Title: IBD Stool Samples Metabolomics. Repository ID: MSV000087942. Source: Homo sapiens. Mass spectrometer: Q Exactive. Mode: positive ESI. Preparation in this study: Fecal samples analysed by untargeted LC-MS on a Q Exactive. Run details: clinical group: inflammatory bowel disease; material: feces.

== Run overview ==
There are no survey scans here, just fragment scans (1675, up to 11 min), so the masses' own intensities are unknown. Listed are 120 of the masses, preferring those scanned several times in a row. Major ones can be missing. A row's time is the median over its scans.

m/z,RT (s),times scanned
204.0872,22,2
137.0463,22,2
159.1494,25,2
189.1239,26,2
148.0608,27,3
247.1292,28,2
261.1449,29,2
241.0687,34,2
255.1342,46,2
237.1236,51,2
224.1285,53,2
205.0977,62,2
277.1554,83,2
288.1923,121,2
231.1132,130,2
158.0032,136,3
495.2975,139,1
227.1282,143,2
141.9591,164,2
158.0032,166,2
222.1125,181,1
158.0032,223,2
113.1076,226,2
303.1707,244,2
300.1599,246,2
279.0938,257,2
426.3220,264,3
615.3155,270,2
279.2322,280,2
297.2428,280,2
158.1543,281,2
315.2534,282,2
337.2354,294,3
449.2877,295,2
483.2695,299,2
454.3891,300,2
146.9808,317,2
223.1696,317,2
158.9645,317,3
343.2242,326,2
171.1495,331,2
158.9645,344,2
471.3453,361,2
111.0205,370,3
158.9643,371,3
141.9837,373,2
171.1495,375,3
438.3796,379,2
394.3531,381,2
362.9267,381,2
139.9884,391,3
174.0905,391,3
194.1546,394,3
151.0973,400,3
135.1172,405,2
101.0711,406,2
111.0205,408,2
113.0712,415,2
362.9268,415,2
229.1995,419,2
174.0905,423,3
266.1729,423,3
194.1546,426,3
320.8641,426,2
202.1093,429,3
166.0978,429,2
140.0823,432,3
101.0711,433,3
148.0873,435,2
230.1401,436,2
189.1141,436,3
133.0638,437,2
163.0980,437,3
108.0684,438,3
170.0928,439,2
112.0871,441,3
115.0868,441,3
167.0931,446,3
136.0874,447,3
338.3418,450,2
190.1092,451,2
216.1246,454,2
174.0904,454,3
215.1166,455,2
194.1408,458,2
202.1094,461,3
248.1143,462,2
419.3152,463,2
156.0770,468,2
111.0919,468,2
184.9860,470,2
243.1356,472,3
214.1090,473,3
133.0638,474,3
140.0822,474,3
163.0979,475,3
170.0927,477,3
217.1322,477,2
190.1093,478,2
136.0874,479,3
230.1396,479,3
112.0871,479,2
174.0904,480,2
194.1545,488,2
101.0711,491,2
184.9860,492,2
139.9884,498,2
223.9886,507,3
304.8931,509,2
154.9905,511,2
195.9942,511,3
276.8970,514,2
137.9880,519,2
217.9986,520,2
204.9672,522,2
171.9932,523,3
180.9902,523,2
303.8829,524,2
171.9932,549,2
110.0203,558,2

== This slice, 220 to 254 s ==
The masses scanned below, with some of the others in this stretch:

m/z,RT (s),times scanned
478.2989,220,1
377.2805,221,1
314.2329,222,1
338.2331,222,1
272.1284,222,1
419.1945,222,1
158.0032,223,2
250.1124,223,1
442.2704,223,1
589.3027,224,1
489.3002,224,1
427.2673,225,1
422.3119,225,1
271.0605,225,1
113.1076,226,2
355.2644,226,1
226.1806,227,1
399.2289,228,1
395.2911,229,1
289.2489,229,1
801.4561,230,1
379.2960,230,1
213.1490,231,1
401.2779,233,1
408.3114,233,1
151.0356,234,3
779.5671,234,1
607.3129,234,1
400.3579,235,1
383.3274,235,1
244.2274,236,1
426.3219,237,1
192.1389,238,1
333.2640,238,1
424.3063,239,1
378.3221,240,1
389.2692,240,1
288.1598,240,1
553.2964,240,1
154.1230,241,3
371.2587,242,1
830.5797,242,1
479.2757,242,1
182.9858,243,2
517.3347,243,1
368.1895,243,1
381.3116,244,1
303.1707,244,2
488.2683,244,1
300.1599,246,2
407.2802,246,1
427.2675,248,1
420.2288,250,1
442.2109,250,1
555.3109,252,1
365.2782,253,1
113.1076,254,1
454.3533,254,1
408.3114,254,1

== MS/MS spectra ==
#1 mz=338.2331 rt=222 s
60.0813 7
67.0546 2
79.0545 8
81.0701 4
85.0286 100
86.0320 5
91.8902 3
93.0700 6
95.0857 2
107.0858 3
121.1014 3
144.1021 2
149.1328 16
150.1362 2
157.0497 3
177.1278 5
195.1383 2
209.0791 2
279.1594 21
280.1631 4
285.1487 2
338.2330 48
Fragments are those of a acylcarnitine. Mass fits CAR 12:3, C19H31NO4, as [M+H]+. The chain is known only by its carbons and double bonds.
Annotated peaks:
- 60.0813: C3H10N+
- 79.0545: C6H7+
- 85.0286: C4H5O2+
- 93.0700: C7H9+
- 149.1328: C11H17+ (loss of C8H15NO4)
- 177.1278: C12H17O+ (loss of C7H15NO3)
- 279.1594: C16H23O4+ (loss of C3H9N)
- 338.2330: C19H32NO4+ (precursor)

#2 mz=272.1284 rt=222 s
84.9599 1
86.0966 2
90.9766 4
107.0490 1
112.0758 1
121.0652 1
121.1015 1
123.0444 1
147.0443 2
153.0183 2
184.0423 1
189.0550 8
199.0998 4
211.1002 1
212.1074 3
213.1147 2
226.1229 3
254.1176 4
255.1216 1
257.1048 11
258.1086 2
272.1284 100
The ion is C16H18NO3+.
Annotated peaks:
- 86.0966: C5H12N+ (loss of C11H6O3)
- 107.0490: C7H7O+ (loss of C9H11NO2)
- 112.0758: C6H10NO+ (loss of C10H8O2)
- 121.0652: C8H9O+ (loss of C8H9NO2)
- 121.1015: C9H13+ (loss of C7H5NO3)
- 123.0444: C7H7O2+ (loss of C9H11NO)
- 147.0443: C9H7O2+ (loss of C7H11NO)
- 189.0550: C11H9O3+ (loss of C5H9N)
- 199.0998: C13H13NO+•
- 212.1074: C14H14NO+ (loss of C2H4O2)
- 213.1147: C14H15NO+•
- 226.1229: C15H16NO+ (loss of CH2O2)
- 254.1176: C16H16NO2+ (loss of H2O)
- 257.1048: C15H15NO3+•
- 272.1284: C16H18NO3+ (precursor)

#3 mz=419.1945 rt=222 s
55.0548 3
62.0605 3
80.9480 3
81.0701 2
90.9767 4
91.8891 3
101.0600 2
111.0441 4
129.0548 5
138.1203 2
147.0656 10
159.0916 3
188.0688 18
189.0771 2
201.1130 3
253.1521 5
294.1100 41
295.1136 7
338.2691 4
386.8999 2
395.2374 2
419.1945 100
The ion is C23H28N2NaO4+. This ion alone may not settle the call.
Annotated peaks:
- 55.0548: C4H7+
- 62.0605: C2H8NO+
- 81.0701: C6H9+
- 101.0600: C5H9O2+
- 111.0441: C6H7O2+
- 129.0548: C6H9O3+
- 147.0656: C6H11O4+
- 159.0916: C10H11N2+
- 188.0688: C9H11NNaO2+
- 201.1130: C10H17O4+
- 253.1521: C11H22N2NaO3+ (loss of C12H6O)
- 294.1100: C16H17NNaO3+ (loss of C7H11NO)
- 419.1945: C23H28N2NaO4+ (precursor)

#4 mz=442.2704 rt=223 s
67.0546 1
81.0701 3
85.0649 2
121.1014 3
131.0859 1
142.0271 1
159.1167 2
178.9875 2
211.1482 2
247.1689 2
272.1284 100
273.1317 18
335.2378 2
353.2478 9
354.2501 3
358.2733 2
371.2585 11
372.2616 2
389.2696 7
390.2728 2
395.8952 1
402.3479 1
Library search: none. Tentative formulas, best first: C25H36N3O4+, score 0.42.

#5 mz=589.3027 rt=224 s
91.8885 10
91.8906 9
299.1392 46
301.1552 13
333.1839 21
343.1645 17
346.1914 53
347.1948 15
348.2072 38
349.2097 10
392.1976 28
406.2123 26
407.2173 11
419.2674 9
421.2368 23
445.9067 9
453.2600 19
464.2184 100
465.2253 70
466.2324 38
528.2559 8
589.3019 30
Ion C33H41N4O6+, likely [M+H]+ of C33H40N4O6; structure open. Likely class: Tetrapyrroles and derivatives.
Annotated peaks:
- 299.1392: C17H19N2O3+
- 301.1552: C17H21N2O3+
- 333.1839: C21H23N3O+•
- 346.1914: C22H24N3O+
- 348.2072: C22H26N3O+
- 392.1976: C23H26N3O3+ (loss of C10H15NO3)
- 406.2123: C24H28N3O3+ (loss of C9H13NO3)
- 421.2368: C25H31N3O3+•
- 464.2184: C26H30N3O5+ (loss of C7H11NO)
- 589.3019: C33H41N4O6+ (precursor)

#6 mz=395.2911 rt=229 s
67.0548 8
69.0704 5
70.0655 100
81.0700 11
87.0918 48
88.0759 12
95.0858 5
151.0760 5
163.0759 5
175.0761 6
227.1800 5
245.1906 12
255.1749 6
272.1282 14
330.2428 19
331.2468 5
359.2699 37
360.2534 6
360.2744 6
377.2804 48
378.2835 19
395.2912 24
Ion C22H39N2O4+, likely [M+H]+ of C22H38N2O4; structure open.
Annotated peaks:
- 67.0548: C5H7+
- 69.0704: C5H9+
- 70.0655: C4H8N+
- 81.0700: C6H9+
- 87.0918: C4H11N2+
- 88.0759: C4H10NO+
- 95.0858: C7H11+
- 151.0760: C9H11O2+
- 163.0759: C10H11O2+
- 175.0761: C11H11O2+
- 245.1906: C17H25O+ (loss of C5H14N2O3)
- 330.2428: C21H32NO2+
- 359.2699: C22H35N2O2+ (loss of 2 H2O)
- 360.2534: C22H34NO3+ (loss of H2O + NH3)
- 377.2804: C22H37N2O3+ (loss of H2O)
- 395.2912: C22H39N2O4+ (precursor)

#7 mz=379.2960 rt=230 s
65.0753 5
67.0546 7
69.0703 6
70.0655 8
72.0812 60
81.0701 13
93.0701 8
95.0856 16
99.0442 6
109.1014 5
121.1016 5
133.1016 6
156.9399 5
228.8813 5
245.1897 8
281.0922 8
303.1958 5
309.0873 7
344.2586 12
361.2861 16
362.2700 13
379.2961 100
Ion C22H39N2O3+, likely [M+H]+ of C22H38N2O3; structure open.
Annotated peaks:
- 67.0546: C5H7+
- 69.0703: C5H9+
- 70.0655: C4H8N+
- 72.0812: C4H10N+
- 81.0701: C6H9+
- 93.0701: C7H9+
- 95.0856: C7H11+
- 99.0442: C5H7O2+
- 109.1014: C8H13+
- 121.1016: C9H13+
- 133.1016: C10H13+
- 245.1897: C17H25O+ (loss of C5H14N2O2)
- 344.2586: C22H34NO2+ (loss of H2O + NH3)
- 361.2861: C22H37N2O2+ (loss of H2O)
- 362.2700: C22H36NO3+ (loss of NH3)
- 379.2961: C22H39N2O3+ (precursor)

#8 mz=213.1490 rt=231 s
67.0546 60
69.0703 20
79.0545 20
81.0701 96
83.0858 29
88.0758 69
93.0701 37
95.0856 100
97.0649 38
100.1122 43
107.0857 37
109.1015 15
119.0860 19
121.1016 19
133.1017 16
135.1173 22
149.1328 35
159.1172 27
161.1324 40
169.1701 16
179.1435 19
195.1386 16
The ion is C12H21O3+.
Annotated peaks:
- 67.0546: C5H7+ (loss of C7H14O3)
- 69.0703: C5H9+ (loss of C7H12O3)
- 79.0545: C6H7+ (loss of C6H14O3)
- 81.0701: C6H9+ (loss of C6H12O3)
- 83.0858: C6H11+ (loss of C6H10O3)
- 93.0701: C7H9+ (loss of C5H12O3)
- 95.0856: C7H11+ (loss of C5H10O3)
- 97.0649: C6H9O+ (loss of C6H12O2)
- 107.0857: C8H11+ (loss of C4H10O3)
- 109.1015: C8H13+ (loss of C4H8O3)
- 119.0860: C9H11+
- 121.1016: C9H13+ (loss of C3H8O3)
- 133.1017: C10H13+
- 135.1173: C10H15+ (loss of C2H6O3)
- 149.1328: C11H17+ (loss of CH2O2 + H2O)
- 159.1172: C12H15+ (loss of 3 H2O)
- 195.1386: C12H19O2+ (loss of H2O)

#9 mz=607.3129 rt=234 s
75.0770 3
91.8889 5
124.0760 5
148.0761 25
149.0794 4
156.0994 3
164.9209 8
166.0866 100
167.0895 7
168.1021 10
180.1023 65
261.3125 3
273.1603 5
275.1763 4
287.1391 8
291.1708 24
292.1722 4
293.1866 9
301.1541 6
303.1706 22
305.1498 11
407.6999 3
Ion C33H43N4O7+, likely [M+H]+ of C33H42N4O7; structure open. Likely class: Tetrapyrroles and derivatives.
Annotated peaks:
- 124.0760: C7H10NO+
- 148.0761: C9H10NO+
- 166.0866: C9H12NO2+
- 168.1021: C9H14NO2+
- 180.1023: C10H14NO2+
- 273.1603: C16H21N2O2+
- 287.1391: C16H19N2O3+
- 291.1708: C16H23N2O3+
- 293.1866: C16H25N2O3+
- 303.1706: C17H23N2O3+
- 305.1498: C16H21N2O4+

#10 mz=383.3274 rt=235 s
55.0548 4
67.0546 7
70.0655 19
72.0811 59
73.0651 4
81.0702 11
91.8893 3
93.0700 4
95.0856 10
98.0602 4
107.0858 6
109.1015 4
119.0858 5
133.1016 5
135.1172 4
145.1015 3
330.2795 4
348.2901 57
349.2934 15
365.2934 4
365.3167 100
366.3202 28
Ion C22H43N2O3+, likely [M+H]+ of C22H42N2O3; structure open.
Annotated peaks:
- 67.0546: C5H7+
- 70.0655: C4H8N+
- 72.0811: C4H10N+
- 81.0702: C6H9+
- 93.0700: C7H9+
- 95.0856: C7H11+
- 98.0602: C5H8NO+
- 107.0858: C8H11+
- 109.1015: C8H13+
- 119.0858: C9H11+
- 133.1016: C10H13+
- 330.2795: C22H36NO+ (loss of 2 H2O + NH3)
- 348.2901: C22H38NO2+ (loss of H2O + NH3)
- 365.3167: C22H41N2O2+ (loss of H2O)

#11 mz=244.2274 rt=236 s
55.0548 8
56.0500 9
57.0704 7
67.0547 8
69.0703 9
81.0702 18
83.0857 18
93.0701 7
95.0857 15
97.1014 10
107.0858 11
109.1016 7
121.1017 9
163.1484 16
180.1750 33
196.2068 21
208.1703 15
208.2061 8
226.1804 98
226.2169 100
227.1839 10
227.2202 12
Ion C14H30NO2+, likely [M+H]+ of C14H29NO2; structure open.
Annotated peaks:
- 55.0548: C4H7+ (loss of C10H23NO2)
- 56.0500: C3H6N+ (loss of C11H24O2)
- 57.0704: C4H9+ (loss of C10H21NO2)
- 67.0547: C5H7+
- 69.0703: C5H9+ (loss of C9H21NO2)
- 81.0702: C6H9+
- 83.0857: C6H11+ (loss of C8H19NO2)
- 93.0701: C7H9+
- 95.0857: C7H11+
- 97.1014: C7H13+ (loss of C7H17NO2)
- 107.0858: C8H11+
- 109.1016: C8H13+
- 121.1017: C9H13+
- 163.1484: C12H19+
- 180.1750: C12H22N+
- 196.2068: C13H26N+ (loss of CH4O2)
- 208.2061: C14H26N+ (loss of 2 H2O)
- 226.2169: C14H28NO+ (loss of H2O)

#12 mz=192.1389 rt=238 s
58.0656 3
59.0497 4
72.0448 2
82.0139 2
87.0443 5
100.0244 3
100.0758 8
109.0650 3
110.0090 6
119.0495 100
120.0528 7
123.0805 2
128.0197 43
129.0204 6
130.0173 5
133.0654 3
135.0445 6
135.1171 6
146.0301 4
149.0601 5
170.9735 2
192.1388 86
The ion is C12H18NO+. Likely class: Benzene and substituted derivatives.
Annotated peaks:
- 100.0758: C5H10NO+ (loss of C7H8)
- 119.0495: C8H7O+ (loss of C4H11N)
- 135.1171: C10H15+ (loss of C2H3NO)
- 192.1388: C12H18NO+ (precursor)

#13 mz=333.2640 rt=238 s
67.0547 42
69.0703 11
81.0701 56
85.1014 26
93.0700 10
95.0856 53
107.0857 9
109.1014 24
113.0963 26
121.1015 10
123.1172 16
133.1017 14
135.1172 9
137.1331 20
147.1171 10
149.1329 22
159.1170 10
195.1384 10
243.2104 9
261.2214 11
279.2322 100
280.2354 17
Level 3: related to FA 18:1;O2, with +H2O (+18.0106 Da). Ion formula C18H37O5+. Reads as water added: a hydrated form, or a less dehydrated ion of the same compound. The scaffold is a hypothesis.
Annotated peaks:
- 67.0547: C5H7+
- 69.0703: C5H9+
- 81.0701: C6H9+
- 85.1014: C6H13+
- 93.0700: C7H9+
- 95.0856: C7H11+
- 107.0857: C8H11+
- 109.1014: C8H13+
- 113.0963: C7H13O+
- 121.1015: C9H13+
- 123.1172: C9H15+
- 133.1017: C10H13+
- 135.1172: C10H15+
- 137.1331: C10H17+
- 147.1171: C11H15+
- 149.1329: C11H17+
- 243.2104: C18H27+
- 261.2214: C18H29O+
- 279.2322: C18H31O2+ (loss of 3 H2O)

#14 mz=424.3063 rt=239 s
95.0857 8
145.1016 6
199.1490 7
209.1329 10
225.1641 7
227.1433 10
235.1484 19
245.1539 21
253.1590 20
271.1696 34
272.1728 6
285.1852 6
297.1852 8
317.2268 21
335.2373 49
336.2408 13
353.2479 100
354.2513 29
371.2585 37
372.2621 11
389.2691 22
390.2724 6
[M+NH4]+ of C24H38O5; best candidate, uncertain: 7-Ketodeoxycholic acid, CC(CCC(=O)O)C1CCC2C3C(=O)CC4CC(O)CCC4(C)C3CC(O)C12C. Likely class: Steroids and steroid derivatives.
Annotated peaks:
- 95.0857: C7H11+
- 145.1016: C11H13+
- 199.1490: C15H19+
- 209.1329: C16H17+
- 225.1641: C17H21+
- 227.1433: C16H19O+
- 335.2373: C24H31O+
- 353.2479: C24H33O2+
- 371.2585: C24H35O3+ (loss of 2 H2O + NH3)
- 389.2691: C24H37O4+ (loss of H2O + NH3)
Chance of each structure for C24H38O5 [M+NH4]+:
- 67% 7-Ketodeoxycholic acid, CC(CCC(=O)O)C1CCC2C3C(=O)CC4CC(O)CCC4(C)C3CC(O)C12C
- 33% something else

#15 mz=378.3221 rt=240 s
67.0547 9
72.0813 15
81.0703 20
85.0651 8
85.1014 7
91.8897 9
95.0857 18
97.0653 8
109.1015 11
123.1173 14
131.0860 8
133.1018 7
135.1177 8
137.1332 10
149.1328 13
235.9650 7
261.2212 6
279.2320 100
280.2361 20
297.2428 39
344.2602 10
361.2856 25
Ion C20H44NO5+, likely [M+NH4]+ of C20H40O5; structure open.
Annotated peaks:
- 67.0547: C5H7+
- 81.0703: C6H9+
- 85.0651: C5H9O+
- 85.1014: C6H13+
- 95.0857: C7H11+
- 97.0653: C6H9O+
- 109.1015: C8H13+
- 123.1173: C9H15+
- 131.0860: C10H11+
- 133.1018: C10H13+
- 135.1177: C10H15+
- 137.1332: C10H17+
- 149.1328: C11H17+
- 261.2212: C18H29O+
- 279.2320: C18H31O2+
- 297.2428: C18H33O3+

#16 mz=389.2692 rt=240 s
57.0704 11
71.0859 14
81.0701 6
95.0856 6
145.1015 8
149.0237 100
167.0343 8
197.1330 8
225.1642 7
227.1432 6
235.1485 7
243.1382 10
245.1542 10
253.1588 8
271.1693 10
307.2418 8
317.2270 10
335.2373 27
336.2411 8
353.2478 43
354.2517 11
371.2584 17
Comes out with scan 14, and the two masses fit one molecule, C24H38O5, as [M+NH4]+ there and [M+H-H2O]+ here. The ion is then C24H37O4+.
Annotated peaks:
- 57.0704: C4H9+
- 71.0859: C5H11+
- 81.0701: C6H9+
- 95.0856: C7H11+
- 145.1015: C11H13+
- 149.0237: C8H5O3+
- 167.0343: C8H7O4+
- 197.1330: C15H17+ (loss of C9H20O4)
- 225.1642: C17H21+ (loss of C7H16O4)
- 227.1432: C16H19O+ (loss of C8H18O3)
- 243.1382: C16H19O2+ (loss of C8H18O2)
- 245.1542: C16H21O2+ (loss of C8H16O2)
- 271.1693: C18H23O2+ (loss of C6H14O2)
- 307.2418: C23H31+
- 317.2270: C24H29+
- 335.2373: C24H31O+ (loss of 3 H2O)
- 353.2478: C24H33O2+ (loss of 2 H2O)
- 371.2584: C24H35O3+ (loss of H2O)

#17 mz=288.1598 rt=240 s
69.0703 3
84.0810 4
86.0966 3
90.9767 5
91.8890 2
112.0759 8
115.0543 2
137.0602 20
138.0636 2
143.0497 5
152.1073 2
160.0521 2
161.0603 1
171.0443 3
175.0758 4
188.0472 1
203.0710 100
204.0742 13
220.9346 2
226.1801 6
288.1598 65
The ion is C17H22NO3+. Likely class: Phenols.
Annotated peaks:
- 84.0810: C5H10N+
- 112.0759: C6H10NO+ (loss of C11H12O2)
- 137.0602: C8H9O2+ (loss of C9H13NO)
- 143.0497: C10H7O+ (loss of C7H15NO2)
- 203.0710: C12H11O3+ (loss of C5H11N)
- 288.1598: C17H22NO3+ (precursor)

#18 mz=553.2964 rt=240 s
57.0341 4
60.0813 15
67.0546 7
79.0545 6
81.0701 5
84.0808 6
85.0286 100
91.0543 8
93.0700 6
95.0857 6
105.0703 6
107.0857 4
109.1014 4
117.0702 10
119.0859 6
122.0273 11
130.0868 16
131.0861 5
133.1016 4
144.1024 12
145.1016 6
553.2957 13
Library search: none. Tentative formulas, best first: C24H45N2O12+, score 0.14. Low-mass fragments fit 145.1016 C11H13+, 144.1024 C7H14NO2+, 131.0861 C10H11+, 130.0868 C6H12NO2+, 119.0859 C9H11+, 117.0702 C9H9+, 105.0703 C8H9+, 95.0857 C7H11+, 93.0700 C7H9+, 91.0543 C7H7+, 85.0286 C4H5O2+, 84.0808 C5H10N+, 79.0545 C6H7+, 67.0546 C5H7+, 60.0813 C3H10N+. Often a marker: 85.0286 (the acylcarnitine marker); isomers are possible.

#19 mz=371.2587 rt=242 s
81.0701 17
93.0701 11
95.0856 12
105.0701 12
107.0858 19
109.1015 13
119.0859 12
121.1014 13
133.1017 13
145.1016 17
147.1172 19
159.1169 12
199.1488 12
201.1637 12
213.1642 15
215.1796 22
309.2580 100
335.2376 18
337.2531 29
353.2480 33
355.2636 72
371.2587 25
Appears at about the same time as scan 14, and together they fit one molecule, C24H38O5, as [M+NH4]+ there and [M+H-2H2O]+ here. The ion is then C24H35O3+.
Annotated peaks:
- 105.0701: C8H9+
- 107.0858: C8H11+
- 109.1015: C8H13+
- 119.0859: C9H11+
- 121.1014: C9H13+
- 133.1017: C10H13+
- 145.1016: C11H13+
- 147.1172: C11H15+
- 159.1169: C12H15+
- 199.1488: C15H19+ (loss of C9H16O3)
- 201.1637: C15H21+ (loss of C9H14O3)
- 213.1642: C16H21+ (loss of C8H14O3)
- 215.1796: C16H23+ (loss of C8H12O3)
- 309.2580: C23H33+ (loss of CH2O3)
- 335.2376: C24H31O+ (loss of 2 H2O)
- 353.2480: C24H33O2+ (loss of H2O)
- 371.2587: C24H35O3+ (precursor)

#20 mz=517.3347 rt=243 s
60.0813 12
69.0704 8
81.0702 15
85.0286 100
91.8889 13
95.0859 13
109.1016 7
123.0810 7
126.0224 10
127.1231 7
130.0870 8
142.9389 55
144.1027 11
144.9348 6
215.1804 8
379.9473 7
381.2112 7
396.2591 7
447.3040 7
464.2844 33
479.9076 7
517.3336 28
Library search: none. No confident formula. Low-mass fragments fit 144.1027 C7H14NO2+, 130.0870 C6H12NO2+, 127.1231 C7H15N2+, 123.0810 C8H11O+, 109.1016 C8H13+, 95.0859 C7H11+, 85.0286 C4H5O2+, 81.0702 C6H9+, 69.0704 C5H9+, 60.0813 C3H10N+. Often a marker: 85.0286 (the acylcarnitine marker); isomers are possible.

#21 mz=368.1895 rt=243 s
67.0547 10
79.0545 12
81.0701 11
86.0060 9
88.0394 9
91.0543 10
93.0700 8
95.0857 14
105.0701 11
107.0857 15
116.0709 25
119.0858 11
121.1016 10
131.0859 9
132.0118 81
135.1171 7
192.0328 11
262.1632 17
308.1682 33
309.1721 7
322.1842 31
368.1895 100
Ion C19H30NO4S+, likely [M+H]+ of C19H29NO4S; structure open.
Annotated peaks:
- 67.0547: C5H7+
- 79.0545: C6H7+
- 81.0701: C6H9+
- 86.0060: C3H4NS+
- 88.0394: C3H6NO2+
- 91.0543: C7H7+
- 93.0700: C7H9+
- 95.0857: C7H11+
- 105.0701: C8H9+
- 107.0857: C8H11+
- 116.0709: C5H10NO2+
- 119.0858: C9H11+
- 121.1016: C9H13+
- 131.0859: C10H11+
- 132.0118: C4H6NO2S+
- 135.1171: C10H15+
- 192.0328: C6H10NO4S+ (loss of C13H20)
- 262.1632: C16H24NS+ (loss of C3H6O4)
- 308.1682: C17H26NO2S+ (loss of C2H4O2)
- 322.1842: C18H28NO2S+ (loss of CH2O2)
- 368.1895: C19H30NO4S+ (precursor)

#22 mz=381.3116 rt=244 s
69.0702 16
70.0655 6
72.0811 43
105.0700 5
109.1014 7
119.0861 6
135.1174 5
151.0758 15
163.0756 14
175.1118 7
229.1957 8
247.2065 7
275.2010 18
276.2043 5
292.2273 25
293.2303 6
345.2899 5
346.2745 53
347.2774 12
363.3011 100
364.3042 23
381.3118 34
Ion C22H41N2O3+, likely [M+H]+ of C22H40N2O3; structure open.
Annotated peaks:
- 69.0702: C5H9+
- 70.0655: C4H8N+
- 72.0811: C4H10N+
- 105.0700: C8H9+
- 109.1014: C8H13+
- 119.0861: C9H11+
- 135.1174: C10H15+
- 151.0758: C9H11O2+
- 163.0756: C10H11O2+
- 175.1118: C12H15O+
- 247.2065: C17H27O+ (loss of C5H14N2O2)
- 292.2273: C18H30NO2+ (loss of C4H11NO)
- 345.2899: C22H37N2O+ (loss of 2 H2O)
- 346.2745: C22H36NO2+ (loss of H2O + NH3)
- 363.3011: C22H39N2O2+ (loss of H2O)
- 381.3118: C22H41N2O3+ (precursor)

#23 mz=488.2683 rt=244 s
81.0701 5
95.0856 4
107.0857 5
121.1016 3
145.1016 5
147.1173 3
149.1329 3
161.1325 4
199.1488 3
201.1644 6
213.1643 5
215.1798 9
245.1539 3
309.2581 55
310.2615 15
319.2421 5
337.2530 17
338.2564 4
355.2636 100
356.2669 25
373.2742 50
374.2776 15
Ion C24H42NO7S+, likely [M+NH4]+ of C24H38O7S; structure open.

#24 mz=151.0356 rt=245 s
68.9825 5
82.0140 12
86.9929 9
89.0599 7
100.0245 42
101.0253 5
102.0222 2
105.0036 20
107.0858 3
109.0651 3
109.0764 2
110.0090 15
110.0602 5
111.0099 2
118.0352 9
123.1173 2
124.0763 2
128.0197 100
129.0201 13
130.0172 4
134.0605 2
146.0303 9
Likely magnesium adduct ion: MgC5H7N2O2+.

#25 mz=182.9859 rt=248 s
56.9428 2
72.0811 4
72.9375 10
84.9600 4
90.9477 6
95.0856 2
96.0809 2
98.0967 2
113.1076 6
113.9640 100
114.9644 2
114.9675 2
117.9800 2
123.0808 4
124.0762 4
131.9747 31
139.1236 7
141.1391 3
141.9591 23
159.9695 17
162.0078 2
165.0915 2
Likely inorganic or metal-containing ion.

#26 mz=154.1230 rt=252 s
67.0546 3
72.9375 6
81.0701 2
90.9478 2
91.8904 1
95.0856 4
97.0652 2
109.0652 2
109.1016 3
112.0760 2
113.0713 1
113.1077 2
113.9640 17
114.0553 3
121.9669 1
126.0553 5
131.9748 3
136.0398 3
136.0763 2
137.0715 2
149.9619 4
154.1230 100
Ion formula probably C9H16NO+.

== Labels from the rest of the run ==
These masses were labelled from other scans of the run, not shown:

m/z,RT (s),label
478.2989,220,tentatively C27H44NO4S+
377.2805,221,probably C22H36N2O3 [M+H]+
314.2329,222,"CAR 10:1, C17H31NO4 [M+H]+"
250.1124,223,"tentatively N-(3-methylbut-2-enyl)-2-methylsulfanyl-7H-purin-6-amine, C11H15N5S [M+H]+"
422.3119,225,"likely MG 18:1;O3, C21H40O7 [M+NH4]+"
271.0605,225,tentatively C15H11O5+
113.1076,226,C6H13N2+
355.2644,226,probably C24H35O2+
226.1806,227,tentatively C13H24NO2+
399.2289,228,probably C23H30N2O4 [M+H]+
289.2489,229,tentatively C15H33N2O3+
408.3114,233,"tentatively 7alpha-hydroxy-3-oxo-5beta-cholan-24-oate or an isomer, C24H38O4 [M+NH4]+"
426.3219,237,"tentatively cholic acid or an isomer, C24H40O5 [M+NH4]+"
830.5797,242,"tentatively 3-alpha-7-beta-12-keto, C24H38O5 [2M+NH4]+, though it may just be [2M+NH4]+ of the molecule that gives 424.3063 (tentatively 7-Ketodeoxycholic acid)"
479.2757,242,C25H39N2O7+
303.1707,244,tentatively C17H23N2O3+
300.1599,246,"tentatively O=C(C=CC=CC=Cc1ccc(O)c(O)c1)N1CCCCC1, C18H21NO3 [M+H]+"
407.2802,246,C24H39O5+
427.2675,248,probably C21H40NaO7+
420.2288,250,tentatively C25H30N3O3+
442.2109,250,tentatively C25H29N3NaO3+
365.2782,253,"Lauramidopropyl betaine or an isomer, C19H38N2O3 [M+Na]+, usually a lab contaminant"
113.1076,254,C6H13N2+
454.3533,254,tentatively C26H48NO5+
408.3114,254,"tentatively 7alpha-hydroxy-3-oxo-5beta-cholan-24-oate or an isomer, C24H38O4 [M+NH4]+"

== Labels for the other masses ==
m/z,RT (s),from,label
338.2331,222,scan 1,"CAR 12:3, C19H31NO4 [M+H]+"
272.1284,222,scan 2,C16H18NO3+
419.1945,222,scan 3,probably C23H28N2NaO4+
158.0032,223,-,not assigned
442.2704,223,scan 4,not assigned
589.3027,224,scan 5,probably C33H40N4O6 [M+H]+
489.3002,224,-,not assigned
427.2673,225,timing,probably [M+Na]+ of the molecule that gives 422.3119 (likely MG 18:1;O3)
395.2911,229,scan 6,probably C22H38N2O4 [M+H]+
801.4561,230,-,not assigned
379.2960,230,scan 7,probably C22H38N2O3 [M+H]+
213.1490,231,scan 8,C12H21O3+
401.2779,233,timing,probably [M+Na]+ of the molecule that gives 379.2960 (C22H38N2O3)
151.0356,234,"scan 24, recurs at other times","probably a magnesium adduct ion (perhaps background, or a peak's tail)"
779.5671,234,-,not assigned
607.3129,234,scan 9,probably C33H42N4O7 [M+H]+
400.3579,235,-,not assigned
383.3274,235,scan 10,probably C22H42N2O3 [M+H]+
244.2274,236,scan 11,probably C14H29NO2 [M+H]+
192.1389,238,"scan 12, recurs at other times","C12H18NO+ (perhaps background, or a peak's tail)"
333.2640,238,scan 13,C18H37O5+
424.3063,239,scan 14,"tentatively 7-Ketodeoxycholic acid, C24H38O5 [M+NH4]+"
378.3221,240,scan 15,probably C20H40O5 [M+NH4]+
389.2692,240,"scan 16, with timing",probably [M+H-H2O]+ of the molecule that gives 424.3063 (tentatively 7-Ketodeoxycholic acid)
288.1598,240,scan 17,C17H22NO3+
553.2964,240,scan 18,not assigned
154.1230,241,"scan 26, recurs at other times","tentatively C9H16NO+ (perhaps background, or a peak's tail)"
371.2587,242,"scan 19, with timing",probably [M+H-2H2O]+ of the molecule that gives 424.3063 (tentatively 7-Ketodeoxycholic acid)
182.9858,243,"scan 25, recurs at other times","probably an inorganic or metal-containing ion (perhaps background, or a peak's tail)"
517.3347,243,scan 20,not assigned
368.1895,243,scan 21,probably C19H29NO4S [M+H]+
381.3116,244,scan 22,probably C22H40N2O3 [M+H]+
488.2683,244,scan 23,probably C24H38O7S [M+NH4]+
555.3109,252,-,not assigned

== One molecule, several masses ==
- At 225 s, 2 masses probably come from one molecule, likely MG 18:1;O3 (C21H40O7): 422.3119 [M+NH4]+ and 427.2673 [M+Na]+.
- At 230 s, 2 masses probably come from one molecule, C22H38N2O3: 379.2960 [M+H]+ and 401.2779 [M+Na]+.
- At 239 s, 3 masses probably come from one molecule, tentatively 7-Ketodeoxycholic acid (C24H38O5): 424.3063 [M+NH4]+, 389.2692 [M+H-H2O]+ and 371.2587 [M+H-2H2O]+.